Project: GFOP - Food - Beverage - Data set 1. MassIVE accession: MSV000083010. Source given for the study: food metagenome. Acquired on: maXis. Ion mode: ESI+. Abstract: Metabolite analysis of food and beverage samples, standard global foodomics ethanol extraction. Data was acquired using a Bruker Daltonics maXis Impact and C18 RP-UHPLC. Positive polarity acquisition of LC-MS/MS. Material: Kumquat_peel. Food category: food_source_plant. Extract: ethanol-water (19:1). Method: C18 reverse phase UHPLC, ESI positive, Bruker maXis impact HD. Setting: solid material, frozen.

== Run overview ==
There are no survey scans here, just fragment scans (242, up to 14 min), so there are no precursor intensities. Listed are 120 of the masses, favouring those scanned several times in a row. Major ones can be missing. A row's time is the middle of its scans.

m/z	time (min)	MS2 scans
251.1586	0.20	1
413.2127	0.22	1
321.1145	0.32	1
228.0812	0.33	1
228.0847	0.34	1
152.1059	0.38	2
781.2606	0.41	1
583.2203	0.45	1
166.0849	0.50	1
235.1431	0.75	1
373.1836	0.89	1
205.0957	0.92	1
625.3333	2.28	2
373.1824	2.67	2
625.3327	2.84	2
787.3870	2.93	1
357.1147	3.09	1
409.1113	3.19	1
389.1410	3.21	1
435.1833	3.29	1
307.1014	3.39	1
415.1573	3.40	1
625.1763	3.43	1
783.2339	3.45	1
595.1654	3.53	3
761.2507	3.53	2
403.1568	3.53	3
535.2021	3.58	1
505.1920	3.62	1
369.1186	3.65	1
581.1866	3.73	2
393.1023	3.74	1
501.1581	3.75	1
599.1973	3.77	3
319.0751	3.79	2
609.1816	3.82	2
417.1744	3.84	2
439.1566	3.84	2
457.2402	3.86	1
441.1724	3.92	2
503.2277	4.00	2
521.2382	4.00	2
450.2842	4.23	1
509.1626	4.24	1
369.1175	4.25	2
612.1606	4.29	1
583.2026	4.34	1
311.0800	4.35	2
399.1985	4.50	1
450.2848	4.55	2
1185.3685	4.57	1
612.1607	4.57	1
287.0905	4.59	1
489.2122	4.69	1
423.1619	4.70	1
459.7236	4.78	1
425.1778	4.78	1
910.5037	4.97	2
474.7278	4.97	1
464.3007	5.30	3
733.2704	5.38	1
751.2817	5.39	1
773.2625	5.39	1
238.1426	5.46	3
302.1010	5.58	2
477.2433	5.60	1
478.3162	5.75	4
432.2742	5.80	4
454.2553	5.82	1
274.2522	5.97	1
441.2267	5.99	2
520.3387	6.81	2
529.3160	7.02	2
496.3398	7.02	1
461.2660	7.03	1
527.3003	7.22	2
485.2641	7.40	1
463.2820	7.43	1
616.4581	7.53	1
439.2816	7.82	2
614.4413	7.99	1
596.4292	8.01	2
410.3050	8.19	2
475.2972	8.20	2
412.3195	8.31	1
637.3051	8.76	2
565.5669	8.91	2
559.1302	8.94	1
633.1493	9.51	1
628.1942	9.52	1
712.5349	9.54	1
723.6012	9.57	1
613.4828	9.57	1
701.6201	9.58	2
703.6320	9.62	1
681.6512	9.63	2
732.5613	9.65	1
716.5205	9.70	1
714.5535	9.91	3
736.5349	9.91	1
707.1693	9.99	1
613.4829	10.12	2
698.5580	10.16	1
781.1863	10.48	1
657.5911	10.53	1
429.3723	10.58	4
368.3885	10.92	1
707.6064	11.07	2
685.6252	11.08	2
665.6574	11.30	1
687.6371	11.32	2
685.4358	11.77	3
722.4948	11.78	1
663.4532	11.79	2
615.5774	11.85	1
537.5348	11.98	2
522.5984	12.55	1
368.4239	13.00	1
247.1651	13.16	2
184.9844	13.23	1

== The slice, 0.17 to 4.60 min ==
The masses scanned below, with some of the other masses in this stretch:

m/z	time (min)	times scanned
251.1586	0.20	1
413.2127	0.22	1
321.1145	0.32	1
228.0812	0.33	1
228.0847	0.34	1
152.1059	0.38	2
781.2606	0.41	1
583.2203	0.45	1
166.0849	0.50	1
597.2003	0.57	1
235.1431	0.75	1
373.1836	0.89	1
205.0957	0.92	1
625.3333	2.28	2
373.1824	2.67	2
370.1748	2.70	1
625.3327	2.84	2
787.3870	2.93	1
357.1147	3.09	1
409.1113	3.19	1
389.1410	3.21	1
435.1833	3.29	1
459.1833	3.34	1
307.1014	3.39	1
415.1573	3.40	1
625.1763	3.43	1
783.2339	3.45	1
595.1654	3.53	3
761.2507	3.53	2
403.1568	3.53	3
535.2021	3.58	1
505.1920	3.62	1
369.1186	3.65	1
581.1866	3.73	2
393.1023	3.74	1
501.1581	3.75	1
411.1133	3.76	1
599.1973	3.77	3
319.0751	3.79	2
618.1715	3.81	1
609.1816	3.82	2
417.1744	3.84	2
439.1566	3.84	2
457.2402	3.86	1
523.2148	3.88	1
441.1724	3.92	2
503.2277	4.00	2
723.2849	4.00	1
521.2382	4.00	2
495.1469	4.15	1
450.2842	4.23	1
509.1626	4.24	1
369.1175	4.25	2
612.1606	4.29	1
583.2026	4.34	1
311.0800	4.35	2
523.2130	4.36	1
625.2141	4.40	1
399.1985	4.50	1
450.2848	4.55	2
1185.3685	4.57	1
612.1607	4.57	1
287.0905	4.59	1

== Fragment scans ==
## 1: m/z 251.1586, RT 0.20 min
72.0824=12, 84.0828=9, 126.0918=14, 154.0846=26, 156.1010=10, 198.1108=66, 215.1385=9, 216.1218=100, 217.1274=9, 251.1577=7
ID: Ion C10H23N2O5+, likely [M+H]+ of C10H22N2O5; structure open. Likely class: Organooxygen compounds.
Ranked candidates for C10H22N2O5 [M+H]+: NCCCCNCC(=O)C(O)C(O)C(O)CO (in silico), p=0.10; NCCCCNCC1(O)OCC(O)C(O)C1O (in silico), p=0.06; NCCCCNC(C=O)C(O)C(O)C(O)CO (in silico), p=0.04; none of these, p=0.80
Peaks: 154.0846 = C8H12NO2+; 156.1010 = C8H14NO2+; 198.1108 = C10H16NO3+ (2 H2O + NH3 lost); 215.1385 = C10H19N2O3+ (2 H2O lost); 216.1218 = C10H18NO4+ (H2O + NH3 lost); 251.1577 = C10H23N2O5+ (precursor)

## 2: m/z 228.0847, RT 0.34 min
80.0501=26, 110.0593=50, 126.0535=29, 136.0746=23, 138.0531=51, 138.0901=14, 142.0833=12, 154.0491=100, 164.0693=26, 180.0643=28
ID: Ion formula C10H14NO5+; adduct and structure open.
Peaks: 110.0593 = C6H8NO+; 126.0535 = C6H8NO2+; 136.0746 = C8H10NO+ (C2H4O4 lost); 138.0901 = C8H12NO+ (C2H2O4 lost); 154.0491 = C7H8NO3+ (C3H6O2 lost); 164.0693 = C9H10NO2+ (CH2O2 + H2O lost); 180.0643 = C9H10NO3+ (CH4O2 lost)

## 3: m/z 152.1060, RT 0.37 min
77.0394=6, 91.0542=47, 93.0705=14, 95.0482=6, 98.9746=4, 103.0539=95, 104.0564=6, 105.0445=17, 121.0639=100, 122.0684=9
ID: Level 2: N-Methyltyramine | C9H13NO | [M+H]+ | CNCCc1ccc(O)cc1.
Peaks: 91.0542 = C7H7+ benzyl/tropylium; 95.0482 = C6H7O+ (*c1ccc(O)cc1); 103.0539 = C8H7+; 121.0639 = C8H9O+ (CH5N lost)

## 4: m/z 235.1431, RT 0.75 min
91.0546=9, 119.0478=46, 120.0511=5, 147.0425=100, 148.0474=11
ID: Putatively Coumaroyl putrescin (C13H18N2O2, [M+H]+): NCCCCNC(=O)C=Cc1ccc(O)cc1. Belongs to Phenylpropanoids and polyketides > Cinnamic acids and derivatives.
Peaks: 91.0546 = C7H7+ benzyl/tropylium; 119.0478 = C8H7O+ (*C=Cc1ccc(O)cc1); 147.0425 = C9H7O2+ coumaroyl acylium

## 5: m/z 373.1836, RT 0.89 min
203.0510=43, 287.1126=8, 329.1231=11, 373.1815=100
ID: Tentative composition C17H26N4NaO4+. Another ion of the same compound would help confirm this.

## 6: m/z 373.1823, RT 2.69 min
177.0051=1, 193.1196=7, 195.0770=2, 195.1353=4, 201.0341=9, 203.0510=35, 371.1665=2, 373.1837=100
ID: Ion C16H30NaO8+, likely [M+Na]+ of C16H30O8; structure open. Likely class: Fatty Acyls.
Peaks: 193.1196 = C10H18NaO2+; 195.1353 = C10H20NaO2+; 203.0510 = C6H12NaO6+; 373.1837 = C16H30NaO8+ (precursor)

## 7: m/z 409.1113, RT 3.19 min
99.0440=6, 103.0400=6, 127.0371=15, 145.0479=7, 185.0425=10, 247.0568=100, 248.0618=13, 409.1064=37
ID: Ion C17H22NaO10+, likely [M+Na]+ of C17H22O10; structure open.
Peaks: 99.0440 = C5H7O2+; 145.0479 = C6H9O4+; 185.0425 = C8H9O5+; 247.0568 = C11H12NaO5+; 409.1064 = C17H22NaO10+ (precursor)

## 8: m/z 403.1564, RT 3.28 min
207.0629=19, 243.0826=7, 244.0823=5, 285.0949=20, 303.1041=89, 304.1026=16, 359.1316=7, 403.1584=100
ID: Not annotated.

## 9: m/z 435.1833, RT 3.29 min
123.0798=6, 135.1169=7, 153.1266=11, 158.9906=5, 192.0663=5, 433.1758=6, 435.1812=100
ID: Tentative composition C19H31O11+. Another ion of the same compound would help confirm this.
Peaks: 123.0798 = C8H11O+; 135.1169 = C10H15+; 153.1266 = C10H17O+; 158.9906 = C5H3O6+

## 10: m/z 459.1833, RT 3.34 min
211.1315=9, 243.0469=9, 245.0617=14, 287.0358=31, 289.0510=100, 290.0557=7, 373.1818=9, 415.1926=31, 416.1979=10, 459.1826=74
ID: Ion C19H32NaO11+, likely [M+Na]+ of C19H32O11; structure open.
Peaks: 211.1315 = C12H19O3+; 243.0469 = C8H12NaO7+; 245.0617 = C8H14NaO7+; 287.0358 = C9H12NaO9+; 289.0510 = C9H14NaO9+; 373.1818 = C16H30NaO8+ (C3H2O3 lost); 415.1926 = C18H32NaO9+ (CO2 lost); 459.1826 = C19H32NaO11+ (precursor)

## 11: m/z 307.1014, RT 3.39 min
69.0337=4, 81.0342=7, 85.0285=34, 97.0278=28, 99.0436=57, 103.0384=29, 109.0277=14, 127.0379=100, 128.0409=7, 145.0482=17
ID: Ion formula C12H19O9+; adduct and structure open.
Peaks: 69.0337 = C4H5O+; 85.0285 = C4H5O2+; 97.0278 = C5H5O2+; 99.0436 = C5H7O2+; 103.0384 = C4H7O3+; 109.0277 = C6H5O2+; 127.0379 = C6H7O3+; 145.0482 = C6H9O4+

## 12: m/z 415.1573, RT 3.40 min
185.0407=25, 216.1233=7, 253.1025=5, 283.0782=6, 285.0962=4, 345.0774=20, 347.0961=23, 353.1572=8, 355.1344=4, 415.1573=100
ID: Ion C17H28NaO10+, likely [M+Na]+ of C17H28O10; structure open.
Ranked candidates for C17H28O10 [M+Na]+: C=CC(C)(C)OC1OC(COC(=O)CC(C)(O)CC(=O)O)C(O)C(O)C1O (in silico), p=0.14; CC(C)=CCOC1OC(COC(=O)CC(C)(O)CC(=O)O)C(O)C(O)C1O (in silico), p=0.03; none of these, p=0.83
Peaks: 185.0407 = C6H10NaO5+; 253.1025 = C11H18NaO5+; 283.0782 = C11H16NaO7+; 285.0962 = C13H17O7+; 345.0774 = C12H18NaO10+ (C5H10 lost); 353.1572 = C16H26NaO7+ (CH2O3 lost); 355.1344 = C15H24NaO8+ (C2H4O2 lost); 415.1573 = C17H28NaO10+ (precursor)

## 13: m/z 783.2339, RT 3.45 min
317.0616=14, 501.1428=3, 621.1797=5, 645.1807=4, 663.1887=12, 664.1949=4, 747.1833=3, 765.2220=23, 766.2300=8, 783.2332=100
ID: Neutral losses: H2O to 765.2220, C6H10O5 to 621.1797.

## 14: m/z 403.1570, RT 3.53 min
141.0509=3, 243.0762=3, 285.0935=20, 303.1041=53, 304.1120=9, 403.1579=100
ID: Tentative composition C21H24NO7+. What was isolated is the M+1 isotope of that ion.

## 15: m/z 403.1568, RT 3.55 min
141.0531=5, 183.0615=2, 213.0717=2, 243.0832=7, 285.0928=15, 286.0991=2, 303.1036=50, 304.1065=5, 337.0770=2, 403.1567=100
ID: Tentative composition C16H28NaO10+.
Peaks: 141.0531 = C7H9O3+; 243.0832 = C9H16NaO6+; 285.0928 = C11H18NaO7+; 303.1036 = C11H20NaO8+; 403.1567 = C16H28NaO10+ (precursor)

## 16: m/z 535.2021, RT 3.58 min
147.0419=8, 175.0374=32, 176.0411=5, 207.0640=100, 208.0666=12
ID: Ion formula C23H35O14+; adduct and structure open. Likely class: Fatty Acyls.
Peaks: 175.0374 = C10H7O3+; 207.0640 = C11H11O4+

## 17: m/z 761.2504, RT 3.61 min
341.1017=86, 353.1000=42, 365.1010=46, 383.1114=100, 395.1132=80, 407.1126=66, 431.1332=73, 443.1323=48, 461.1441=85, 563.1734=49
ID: Ion C33H45O20+, likely [M+H]+ of C33H44O20; structure open.
Peaks: 341.1017 = C19H17O6+; 353.1000 = C20H17O6+; 365.1010 = C21H17O6+; 383.1114 = C21H19O7+; 407.1126 = C23H19O7+; 431.1332 = C22H23O9+; 443.1323 = C23H23O9+; 461.1441 = C23H25O10+; 563.1734 = C27H31O13+

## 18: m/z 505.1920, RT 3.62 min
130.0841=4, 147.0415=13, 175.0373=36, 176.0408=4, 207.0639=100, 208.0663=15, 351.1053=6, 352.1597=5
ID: Tentatively COc1cc(C=CC(=O)OCC2OC(OCC(O)C(C)(O)CO)C(O)C(O)C2O)cc(OC)c1O or a related isomer (C22H32O13, [M+H]+).
Ranked candidates for C22H32O13 [M+H]+: COc1cc(C=CC(=O)OCC2OC(OCC(O)C(C)(O)CO)C(O)C(O)C2O)cc(OC)c1O, p=0.25; COc1cc(C=CC(=O)OCC2OC(OCC(C)(O)C(O)CO)C(O)C(O)C2O)cc(OC)c1O, p=0.10; none of these, p=0.65
Peaks: 175.0373 = C10H7O3+; 207.0639 = C11H11O4+

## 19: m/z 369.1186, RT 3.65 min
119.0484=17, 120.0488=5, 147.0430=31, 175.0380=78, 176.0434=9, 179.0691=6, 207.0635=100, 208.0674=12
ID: Ion formula C17H21O9+; adduct and structure open. Likely class: Cinnamic acids and derivatives.
Peaks: 119.0484 = C8H7O+; 147.0430 = C9H7O2+; 175.0380 = C10H7O3+; 179.0691 = C10H11O3+; 207.0635 = C11H11O4+

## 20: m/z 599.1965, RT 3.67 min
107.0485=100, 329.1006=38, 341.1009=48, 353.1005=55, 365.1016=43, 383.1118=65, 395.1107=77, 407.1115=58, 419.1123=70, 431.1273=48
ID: Likely Phloretin + C-Hex, C-Hex, O=C(CCc1ccc(O)cc1)c1c(O)c(C2OC(CO)C(O)C(O)C2O)c(O)c(C2OC(CO)C(O)C(O)C2O)c1O (C27H34O15, [M+H]+). Likely class: Linear 1,3-diarylpropanoids.
Ranked candidates for C27H34O15 [M+H]+: Phloretin + C-Hex, C-Hex, O=C(CCc1ccc(O)cc1)c1c(O)c(C2OC(CO)C(O)C(O)C2O)c(O)c(C2OC(CO)C(O)C(O)C2O)c1O, p=0.76; O=C(CCc1cc(C2OC(CO)C(O)C(O)C2O)c(O)c(C2OC(CO)C(O)C(O)C2O)c1)c1c(O)cc(O)cc1O, p=0.04; none of these, p=0.20
Peaks: 107.0485 = C7H7O+ hydroxybenzyl; 329.1006 = C18H17O6+; 341.1009 = C19H17O6+; 419.1123 = C24H19O7+

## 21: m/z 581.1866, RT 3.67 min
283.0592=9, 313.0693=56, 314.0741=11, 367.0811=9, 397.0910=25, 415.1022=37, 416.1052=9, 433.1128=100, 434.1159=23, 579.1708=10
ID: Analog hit: Vitexin-2''-O-rhamnoside | CC1OC(OC2C(c3c(O)cc(O)c4c(=O)cc(-c5ccc(O)cc5)oc34)OC(CO)C(O)C2O)C(O)C(O)C1O | [M+H]+ | delta +2.0157 | +H2. Formula C27H32O14, [M+H]+. Treat the relationship as a lead only.
Peaks: 283.0592 = C16H11O5+; 313.0693 = C17H13O6+; 415.1022 = C21H19O9+; 433.1128 = C21H21O10+

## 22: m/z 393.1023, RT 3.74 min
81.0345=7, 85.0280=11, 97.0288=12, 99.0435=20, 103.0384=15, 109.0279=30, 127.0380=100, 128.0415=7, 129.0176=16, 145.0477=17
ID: Ion formula C15H21O12+; adduct and structure open.
Peaks: 85.0280 = C4H5O2+; 97.0288 = C5H5O2+; 99.0435 = C5H7O2+; 103.0384 = C4H7O3+; 109.0279 = C6H5O2+; 127.0380 = C6H7O3+; 129.0176 = C5H5O4+

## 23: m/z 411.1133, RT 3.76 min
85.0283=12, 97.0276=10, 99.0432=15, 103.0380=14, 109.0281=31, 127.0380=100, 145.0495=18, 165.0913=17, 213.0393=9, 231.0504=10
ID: Tentative composition C15H23O13+.
Ranked candidates for C15H24O14 [M+H-H2O]+: O=C(O)CC(=O)OCC1OC(OC2C(CO)OC(O)C(O)C2O)C(O)C(O)C1O (in silico), p=0.11; O=C(O)CC(=O)OCC1OC(OCC2OC(O)C(O)C(O)C2O)C(O)C(O)C1O (in silico), p=0.06; none of these, p=0.83
Peaks: 85.0283 = C4H5O2+; 97.0276 = C5H5O2+; 99.0432 = C5H7O2+; 103.0380 = C4H7O3+; 109.0281 = C6H5O2+; 127.0380 = C6H7O3+; 145.0495 = C6H9O4+; 213.0393 = C9H9O6+

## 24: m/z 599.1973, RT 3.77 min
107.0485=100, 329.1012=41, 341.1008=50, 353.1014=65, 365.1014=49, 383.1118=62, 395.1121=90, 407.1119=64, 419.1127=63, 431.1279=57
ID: Likely Phloretin + C-Hex, C-Hex, O=C(CCc1ccc(O)cc1)c1c(O)c(C2OC(CO)C(O)C(O)C2O)c(O)c(C2OC(CO)C(O)C(O)C2O)c1O (C27H34O15, [M+H]+). Likely class: Linear 1,3-diarylpropanoids.
Ranked candidates for C27H34O15 [M+H]+: Phloretin + C-Hex, C-Hex, O=C(CCc1ccc(O)cc1)c1c(O)c(C2OC(CO)C(O)C(O)C2O)c(O)c(C2OC(CO)C(O)C(O)C2O)c1O, p=0.76; O=C(CCc1cc(C2OC(CO)C(O)C(O)C2O)c(O)c(C2OC(CO)C(O)C(O)C2O)c1)c1c(O)cc(O)cc1O, p=0.04; none of these, p=0.20
Peaks: 107.0485 = C7H7O+ hydroxybenzyl; 329.1012 = C18H17O6+; 341.1008 = C19H17O6+; 419.1127 = C24H19O7+

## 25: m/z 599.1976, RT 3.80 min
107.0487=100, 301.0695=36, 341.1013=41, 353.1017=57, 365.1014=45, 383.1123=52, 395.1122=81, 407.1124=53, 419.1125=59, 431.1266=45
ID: Likely Phloretin + C-Hex, C-Hex, O=C(CCc1ccc(O)cc1)c1c(O)c(C2OC(CO)C(O)C(O)C2O)c(O)c(C2OC(CO)C(O)C(O)C2O)c1O (C27H34O15, [M+H]+). Likely class: Linear 1,3-diarylpropanoids.
Ranked candidates for C27H34O15 [M+H]+: Phloretin + C-Hex, C-Hex, O=C(CCc1ccc(O)cc1)c1c(O)c(C2OC(CO)C(O)C(O)C2O)c(O)c(C2OC(CO)C(O)C(O)C2O)c1O, p=0.76; O=C(CCc1cc(C2OC(CO)C(O)C(O)C2O)c(O)c(C2OC(CO)C(O)C(O)C2O)c1)c1c(O)cc(O)cc1O, p=0.04; none of these, p=0.20
Peaks: 107.0487 = C7H7O+ hydroxybenzyl; 301.0695 = C16H13O6+; 341.1013 = C19H17O6+; 419.1125 = C24H19O7+

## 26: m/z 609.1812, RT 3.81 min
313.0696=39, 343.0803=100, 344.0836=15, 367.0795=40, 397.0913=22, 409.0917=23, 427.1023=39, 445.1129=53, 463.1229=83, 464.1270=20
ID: Tentatively Diosmetin 8-C-(2''-rhamnosylglucoside), COc1ccc(-c2cc(=O)c3c(O)cc(O)c(C4OC(CO)C(O)C(O)C4OC4OC(C)C(O)C(O)C4O)c3o2)cc1O or a related isomer (C28H32O15, [M+H]+). Likely class: Flavonoids.
Peaks: 313.0696 = C17H13O6+; 343.0803 = C18H15O7+; 367.0795 = C20H15O7+; 397.0913 = C21H17O8+; 427.1023 = C22H19O9+; 445.1129 = C22H21O10+; 463.1229 = C22H23O11+

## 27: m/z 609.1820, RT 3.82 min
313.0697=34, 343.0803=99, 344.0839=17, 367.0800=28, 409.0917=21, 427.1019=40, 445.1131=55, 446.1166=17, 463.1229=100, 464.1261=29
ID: Tentatively Diosmetin 8-C-(2''-rhamnosylglucoside), COc1ccc(-c2cc(=O)c3c(O)cc(O)c(C4OC(CO)C(O)C(O)C4OC4OC(C)C(O)C(O)C4O)c3o2)cc1O or a related isomer (C28H32O15, [M+H]+). Likely class: Flavonoids.
Peaks: 313.0697 = C17H13O6+; 343.0803 = C18H15O7+; 367.0800 = C20H15O7+; 427.1019 = C22H19O9+; 445.1131 = C22H21O10+; 463.1229 = C22H23O11+

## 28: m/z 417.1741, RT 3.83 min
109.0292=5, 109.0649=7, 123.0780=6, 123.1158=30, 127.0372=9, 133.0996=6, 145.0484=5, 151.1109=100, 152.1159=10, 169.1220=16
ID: Ion C19H29O10+, likely [M+H]+ of C19H28O10; structure open.
Peaks: 109.0649 = C7H9O+; 123.1158 = C9H15+; 133.0996 = C10H13+; 145.0484 = C6H9O4+; 151.1109 = C10H15O+; 169.1220 = C10H17O2+

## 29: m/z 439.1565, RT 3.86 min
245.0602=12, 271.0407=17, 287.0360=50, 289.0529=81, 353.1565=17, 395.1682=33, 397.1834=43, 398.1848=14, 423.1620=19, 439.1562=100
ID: Elutes with scan 28, and the two masses fit one molecule, C19H28O10, as [M+H]+ there and [M+Na]+ here. That would make the ion C19H28NaO10+.
Peaks: 271.0407 = C9H12NaO8+; 287.0360 = C9H12NaO9+; 439.1562 = C19H28NaO10+ (precursor)

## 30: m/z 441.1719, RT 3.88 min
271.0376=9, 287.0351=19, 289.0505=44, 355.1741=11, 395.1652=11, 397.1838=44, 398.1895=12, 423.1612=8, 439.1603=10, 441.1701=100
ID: Ion C19H30NaO10+, likely [M+Na]+ of C19H30O10; structure open.
Ranked candidates for C19H30O10 [M+Na]+: CC(C)C1=CC(OC2OC(COC(=O)CC(=O)O)C(O)C(O)C2O)C(C)(O)CC1, p=0.17; C=CC(C)(O)CCC=C(C)COC1OC(COC(=O)CC(=O)O)C(O)C(O)C1O (in silico), p=0.05; none of these, p=0.78
Peaks: 287.0351 = C9H12NaO9+; 289.0505 = C9H14NaO9+; 355.1741 = C18H27O7+ (CH3NaO3 lost); 395.1652 = C18H28NaO8+ (CH2O2 lost); 423.1612 = C19H28NaO9+ (H2O lost); 441.1701 = C19H30NaO10+ (precursor)

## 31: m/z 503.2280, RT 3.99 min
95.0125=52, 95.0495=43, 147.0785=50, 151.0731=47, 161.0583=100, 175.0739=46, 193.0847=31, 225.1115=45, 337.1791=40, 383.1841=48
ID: Ion C27H35O9+, likely [M+H]+ of C27H34O9; structure open.
Peaks: 95.0125 = C5H3O2+; 95.0495 = C6H7O+; 161.0583 = C10H9O2+; 175.0739 = C11H11O2+; 193.0847 = C11H13O3+; 225.1115 = C12H17O4+; 337.1791 = C22H25O3+; 383.1841 = C23H27O5+

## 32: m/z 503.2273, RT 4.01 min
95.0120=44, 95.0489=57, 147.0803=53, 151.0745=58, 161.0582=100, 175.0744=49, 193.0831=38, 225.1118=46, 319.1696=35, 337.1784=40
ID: Ion C27H35O9+, likely [M+H]+ of C27H34O9; structure open.
Peaks: 95.0120 = C5H3O2+; 95.0489 = C6H7O+; 147.0803 = C10H11O+; 151.0745 = C9H11O2+; 161.0582 = C10H9O2+; 175.0744 = C11H11O2+; 225.1118 = C12H17O4+; 337.1784 = C22H25O3+

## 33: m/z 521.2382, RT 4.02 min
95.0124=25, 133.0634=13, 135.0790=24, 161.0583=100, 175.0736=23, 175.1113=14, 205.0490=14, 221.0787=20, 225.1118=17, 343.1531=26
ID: Ion C27H37O10+, likely [M+H]+ of C27H36O10; structure open.
Peaks: 95.0124 = C5H3O2+; 133.0634 = C9H9O+; 135.0790 = C9H11O+; 161.0583 = C10H9O2+; 175.0736 = C11H11O2+; 175.1113 = C12H15O+; 205.0490 = C11H9O4+; 221.0787 = C12H13O4+; 225.1118 = C12H17O4+; 343.1531 = C20H23O5+

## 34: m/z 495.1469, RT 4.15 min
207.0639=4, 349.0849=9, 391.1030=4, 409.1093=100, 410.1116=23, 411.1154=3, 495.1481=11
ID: Ion C21H28NaO12+, likely [M+Na]+ of C21H28O12; structure open. Likely class: Cinnamic acids and derivatives.
Ranked candidates for C21H28O12 [M+Na]+: COc1cc(C=CC(=O)OCC2OC(OC(C)(C)C(=O)O)C(O)C(O)C2O)cc(OC)c1O, p=0.50; none of these, p=0.50

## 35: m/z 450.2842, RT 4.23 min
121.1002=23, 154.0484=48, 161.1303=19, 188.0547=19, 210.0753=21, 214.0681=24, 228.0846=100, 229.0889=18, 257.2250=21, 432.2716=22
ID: Ion formula C25H40NO6+; adduct and structure open.
Peaks: 121.1002 = C9H13+; 154.0484 = C7H8NO3+; 188.0547 = C7H10NO5+; 210.0753 = C10H12NO4+; 228.0846 = C10H14NO5+; 257.2250 = C19H29+; 432.2716 = C25H38NO5+ (H2O lost)

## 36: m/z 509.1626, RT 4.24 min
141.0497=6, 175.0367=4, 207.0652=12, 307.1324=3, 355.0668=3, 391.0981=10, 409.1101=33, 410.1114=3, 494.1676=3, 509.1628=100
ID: Tentative composition C24H29O12+. This scan alone may not settle the call.
Peaks: 207.0652 = C11H11O4+; 307.1324 = C20H19O3+; 391.0981 = C19H19O9+; 409.1101 = C19H21O10+; 509.1628 = C24H29O12+ (precursor)

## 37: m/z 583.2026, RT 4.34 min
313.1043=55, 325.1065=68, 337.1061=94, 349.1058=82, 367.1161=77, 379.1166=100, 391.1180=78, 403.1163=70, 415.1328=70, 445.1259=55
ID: Likely O=C(CCc1ccccc1)c1c(O)c(C2OC(CO)C(O)C(O)C2O)c(O)c(C2OC(CO)C(O)C(O)C2O)c1O (C27H34O14, [M+H]+). Much of the strong signal is not assigned to this ion.

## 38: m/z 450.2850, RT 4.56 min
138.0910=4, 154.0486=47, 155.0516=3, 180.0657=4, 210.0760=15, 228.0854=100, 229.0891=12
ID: Candidate ion formulas, none certain: C22H44NO6S+, score 0.15.

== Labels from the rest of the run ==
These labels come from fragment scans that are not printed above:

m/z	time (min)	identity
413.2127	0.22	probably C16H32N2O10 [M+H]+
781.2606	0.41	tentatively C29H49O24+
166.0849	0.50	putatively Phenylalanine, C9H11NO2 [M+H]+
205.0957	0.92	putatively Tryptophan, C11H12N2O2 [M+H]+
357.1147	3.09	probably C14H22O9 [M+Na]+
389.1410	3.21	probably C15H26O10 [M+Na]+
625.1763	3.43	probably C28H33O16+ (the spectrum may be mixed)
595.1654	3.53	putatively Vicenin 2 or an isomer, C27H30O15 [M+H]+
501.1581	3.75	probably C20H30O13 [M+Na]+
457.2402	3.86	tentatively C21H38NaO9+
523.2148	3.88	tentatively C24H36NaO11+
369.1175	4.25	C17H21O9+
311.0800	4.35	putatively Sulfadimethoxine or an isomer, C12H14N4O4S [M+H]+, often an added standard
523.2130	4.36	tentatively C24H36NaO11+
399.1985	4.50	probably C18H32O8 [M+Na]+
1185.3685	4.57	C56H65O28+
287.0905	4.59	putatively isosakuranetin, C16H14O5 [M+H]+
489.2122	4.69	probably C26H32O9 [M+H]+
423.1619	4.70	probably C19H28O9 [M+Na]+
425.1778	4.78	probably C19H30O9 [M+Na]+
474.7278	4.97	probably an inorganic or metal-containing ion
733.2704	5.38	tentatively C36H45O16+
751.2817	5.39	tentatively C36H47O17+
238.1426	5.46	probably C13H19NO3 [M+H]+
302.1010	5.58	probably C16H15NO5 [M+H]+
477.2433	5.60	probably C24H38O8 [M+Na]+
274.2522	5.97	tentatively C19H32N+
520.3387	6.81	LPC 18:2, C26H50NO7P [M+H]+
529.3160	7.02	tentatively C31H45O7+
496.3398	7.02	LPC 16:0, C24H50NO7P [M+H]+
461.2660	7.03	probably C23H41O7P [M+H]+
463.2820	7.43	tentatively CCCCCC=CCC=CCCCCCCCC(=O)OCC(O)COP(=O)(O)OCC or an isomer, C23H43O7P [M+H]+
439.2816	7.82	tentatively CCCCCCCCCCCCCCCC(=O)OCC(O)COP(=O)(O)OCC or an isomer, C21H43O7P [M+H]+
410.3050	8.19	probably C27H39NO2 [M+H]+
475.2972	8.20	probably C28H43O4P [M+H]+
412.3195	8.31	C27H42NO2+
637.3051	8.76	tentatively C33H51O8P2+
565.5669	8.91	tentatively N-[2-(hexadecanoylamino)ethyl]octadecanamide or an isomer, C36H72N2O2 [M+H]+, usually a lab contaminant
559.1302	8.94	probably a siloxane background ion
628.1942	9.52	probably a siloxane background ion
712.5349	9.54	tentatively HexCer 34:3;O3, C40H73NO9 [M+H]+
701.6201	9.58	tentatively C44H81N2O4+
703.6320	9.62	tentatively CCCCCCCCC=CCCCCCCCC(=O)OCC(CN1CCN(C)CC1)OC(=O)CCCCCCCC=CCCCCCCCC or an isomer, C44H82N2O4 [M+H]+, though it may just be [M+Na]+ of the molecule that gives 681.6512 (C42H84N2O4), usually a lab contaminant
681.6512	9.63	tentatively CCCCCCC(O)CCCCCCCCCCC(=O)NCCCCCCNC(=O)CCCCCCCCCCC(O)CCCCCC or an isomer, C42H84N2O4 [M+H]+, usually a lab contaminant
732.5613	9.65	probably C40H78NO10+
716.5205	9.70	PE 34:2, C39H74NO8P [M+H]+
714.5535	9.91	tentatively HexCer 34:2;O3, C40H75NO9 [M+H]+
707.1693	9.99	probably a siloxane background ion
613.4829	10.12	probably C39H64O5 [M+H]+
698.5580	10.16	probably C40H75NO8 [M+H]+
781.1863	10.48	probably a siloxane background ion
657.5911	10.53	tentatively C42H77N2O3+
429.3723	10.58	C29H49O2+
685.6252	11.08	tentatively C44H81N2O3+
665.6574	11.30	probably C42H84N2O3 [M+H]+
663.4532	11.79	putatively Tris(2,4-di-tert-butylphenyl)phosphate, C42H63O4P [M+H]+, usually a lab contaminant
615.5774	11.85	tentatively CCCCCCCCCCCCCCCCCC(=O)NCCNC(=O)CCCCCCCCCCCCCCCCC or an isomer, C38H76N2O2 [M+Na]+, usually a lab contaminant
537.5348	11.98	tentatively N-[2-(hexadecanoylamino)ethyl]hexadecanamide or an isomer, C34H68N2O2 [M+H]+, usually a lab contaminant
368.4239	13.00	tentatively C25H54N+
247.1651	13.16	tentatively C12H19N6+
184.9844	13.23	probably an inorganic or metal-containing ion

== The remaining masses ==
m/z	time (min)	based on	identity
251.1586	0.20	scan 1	probably C10H22N2O5 [M+H]+
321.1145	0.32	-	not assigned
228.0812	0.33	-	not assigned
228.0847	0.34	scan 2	C10H14NO5+
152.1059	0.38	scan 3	putatively N-Methyltyramine, C9H13NO [M+H]+
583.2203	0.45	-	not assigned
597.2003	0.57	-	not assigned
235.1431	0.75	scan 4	putatively Coumaroyl putrescin, C13H18N2O2 [M+H]+
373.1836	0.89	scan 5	tentatively C17H26N4NaO4+
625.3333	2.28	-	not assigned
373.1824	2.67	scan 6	probably C16H30O8 [M+Na]+
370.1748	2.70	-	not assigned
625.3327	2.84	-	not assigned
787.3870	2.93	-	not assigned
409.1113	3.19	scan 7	probably C17H22O10 [M+Na]+
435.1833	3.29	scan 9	tentatively C19H31O11+
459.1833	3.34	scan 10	probably C19H32O11 [M+Na]+
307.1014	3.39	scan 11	C12H19O9+
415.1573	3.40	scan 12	probably C17H28O10 [M+Na]+
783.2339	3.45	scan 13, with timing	probably [M+Na]+ of the molecule that gives 761.2507 (C33H44O20)
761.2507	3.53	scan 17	probably C33H44O20 [M+H]+
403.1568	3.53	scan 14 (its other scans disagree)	perhaps an isotope peak of C21H24NO7+
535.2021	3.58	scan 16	C23H35O14+
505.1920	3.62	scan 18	tentatively COc1cc(C=CC(=O)OCC2OC(OCC(O)C(C)(O)CO)C(O)C(O)C2O)cc(OC)c1O or an isomer, C22H32O13 [M+H]+
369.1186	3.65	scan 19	C17H21O9+
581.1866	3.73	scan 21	probably C27H32O14 [M+H]+
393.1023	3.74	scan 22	C15H21O12+
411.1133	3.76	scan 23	tentatively C15H23O13+
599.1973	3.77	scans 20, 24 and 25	likely Phloretin + C-Hex, C-Hex, C27H34O15 [M+H]+
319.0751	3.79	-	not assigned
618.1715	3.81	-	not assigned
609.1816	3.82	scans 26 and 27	tentatively Diosmetin 8-C-(2''-rhamnosylglucoside) or an isomer, C28H32O15 [M+H]+
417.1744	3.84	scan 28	probably C19H28O10 [M+H]+
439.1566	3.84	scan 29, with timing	probably [M+Na]+ of the molecule that gives 417.1744 (C19H28O10)
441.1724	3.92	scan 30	probably C19H30O10 [M+Na]+
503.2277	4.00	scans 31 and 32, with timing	probably [M+H-H2O]+ of the molecule that gives 521.2382 (C27H36O10)
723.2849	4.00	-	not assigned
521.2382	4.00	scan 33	probably C27H36O10 [M+H]+
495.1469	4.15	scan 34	probably C21H28O12 [M+Na]+
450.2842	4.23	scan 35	C25H40NO6+
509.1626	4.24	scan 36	tentatively C24H29O12+
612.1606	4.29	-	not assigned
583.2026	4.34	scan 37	likely O=C(CCc1ccccc1)c1c(O)c(C2OC(CO)C(O)C(O)C2O)c(O)c(C2OC(CO)C(O)C(O)C2O)c1O, C27H34O14 [M+H]+ (the spectrum may be mixed)
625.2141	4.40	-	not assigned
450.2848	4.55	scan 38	not assigned
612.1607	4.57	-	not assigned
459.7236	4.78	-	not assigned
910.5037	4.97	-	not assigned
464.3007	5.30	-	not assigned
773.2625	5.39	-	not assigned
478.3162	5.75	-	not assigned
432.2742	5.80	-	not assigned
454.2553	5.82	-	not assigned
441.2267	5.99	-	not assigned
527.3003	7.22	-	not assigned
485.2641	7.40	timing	probably [M+Na]+ of the molecule that gives 463.2820 (tentatively CCCCCC=CCC=CCCCCCCCC(=O)OCC(O)COP(=O)(O)OCC or an isomer)
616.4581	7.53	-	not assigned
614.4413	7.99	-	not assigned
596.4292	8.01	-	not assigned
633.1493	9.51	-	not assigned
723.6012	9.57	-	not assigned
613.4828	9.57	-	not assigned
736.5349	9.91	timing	probably [M+Na]+ of the molecule that gives 714.5535 (tentatively HexCer 34:2;O3)
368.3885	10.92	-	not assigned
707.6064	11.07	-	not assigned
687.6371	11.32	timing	probably [M+Na]+ of the molecule that gives 665.6574 (C42H84N2O3)
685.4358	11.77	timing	probably [M+Na]+ of the molecule that gives 663.4532 (putatively Tris(2,4-di-tert-butylphenyl)phosphate), usually a lab contaminant
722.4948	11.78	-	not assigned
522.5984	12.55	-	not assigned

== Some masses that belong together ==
- At 3.53 min, 2 masses probably come from one molecule, C33H44O20: 761.2507 [M+H]+ and 783.2339 [M+Na]+.
- At 3.84 min, 2 masses probably come from one molecule, C19H28O10: 417.1744 [M+H]+ and 439.1566 [M+Na]+.
- At 4.00 min, 2 masses probably come from one molecule, C27H36O10: 521.2382 [M+H]+ and 503.2277 [M+H-H2O]+.
- At 7.43 min, 2 masses probably come from one molecule, tentatively CCCCCC=CCC=CCCCCCCCC(=O)OCC(O)COP(=O)(O)OCC or an isomer (C23H43O7P): 463.2820 [M+H]+ and 485.2641 [M+Na]+.
- At 9.91 min, 2 masses probably come from one molecule, tentatively HexCer 34:2;O3 (C40H75NO9): 714.5535 [M+H]+ and 736.5349 [M+Na]+.
- At 11.30 min, 2 masses probably come from one molecule, C42H84N2O3: 665.6574 [M+H]+ and 687.6371 [M+Na]+.
- At 11.79 min, 2 masses probably come from one molecule, putatively Tris(2,4-di-tert-butylphenyl)phosphate (C42H63O4P), usually a lab contaminant: 663.4532 [M+H]+ and 685.4358 [M+Na]+.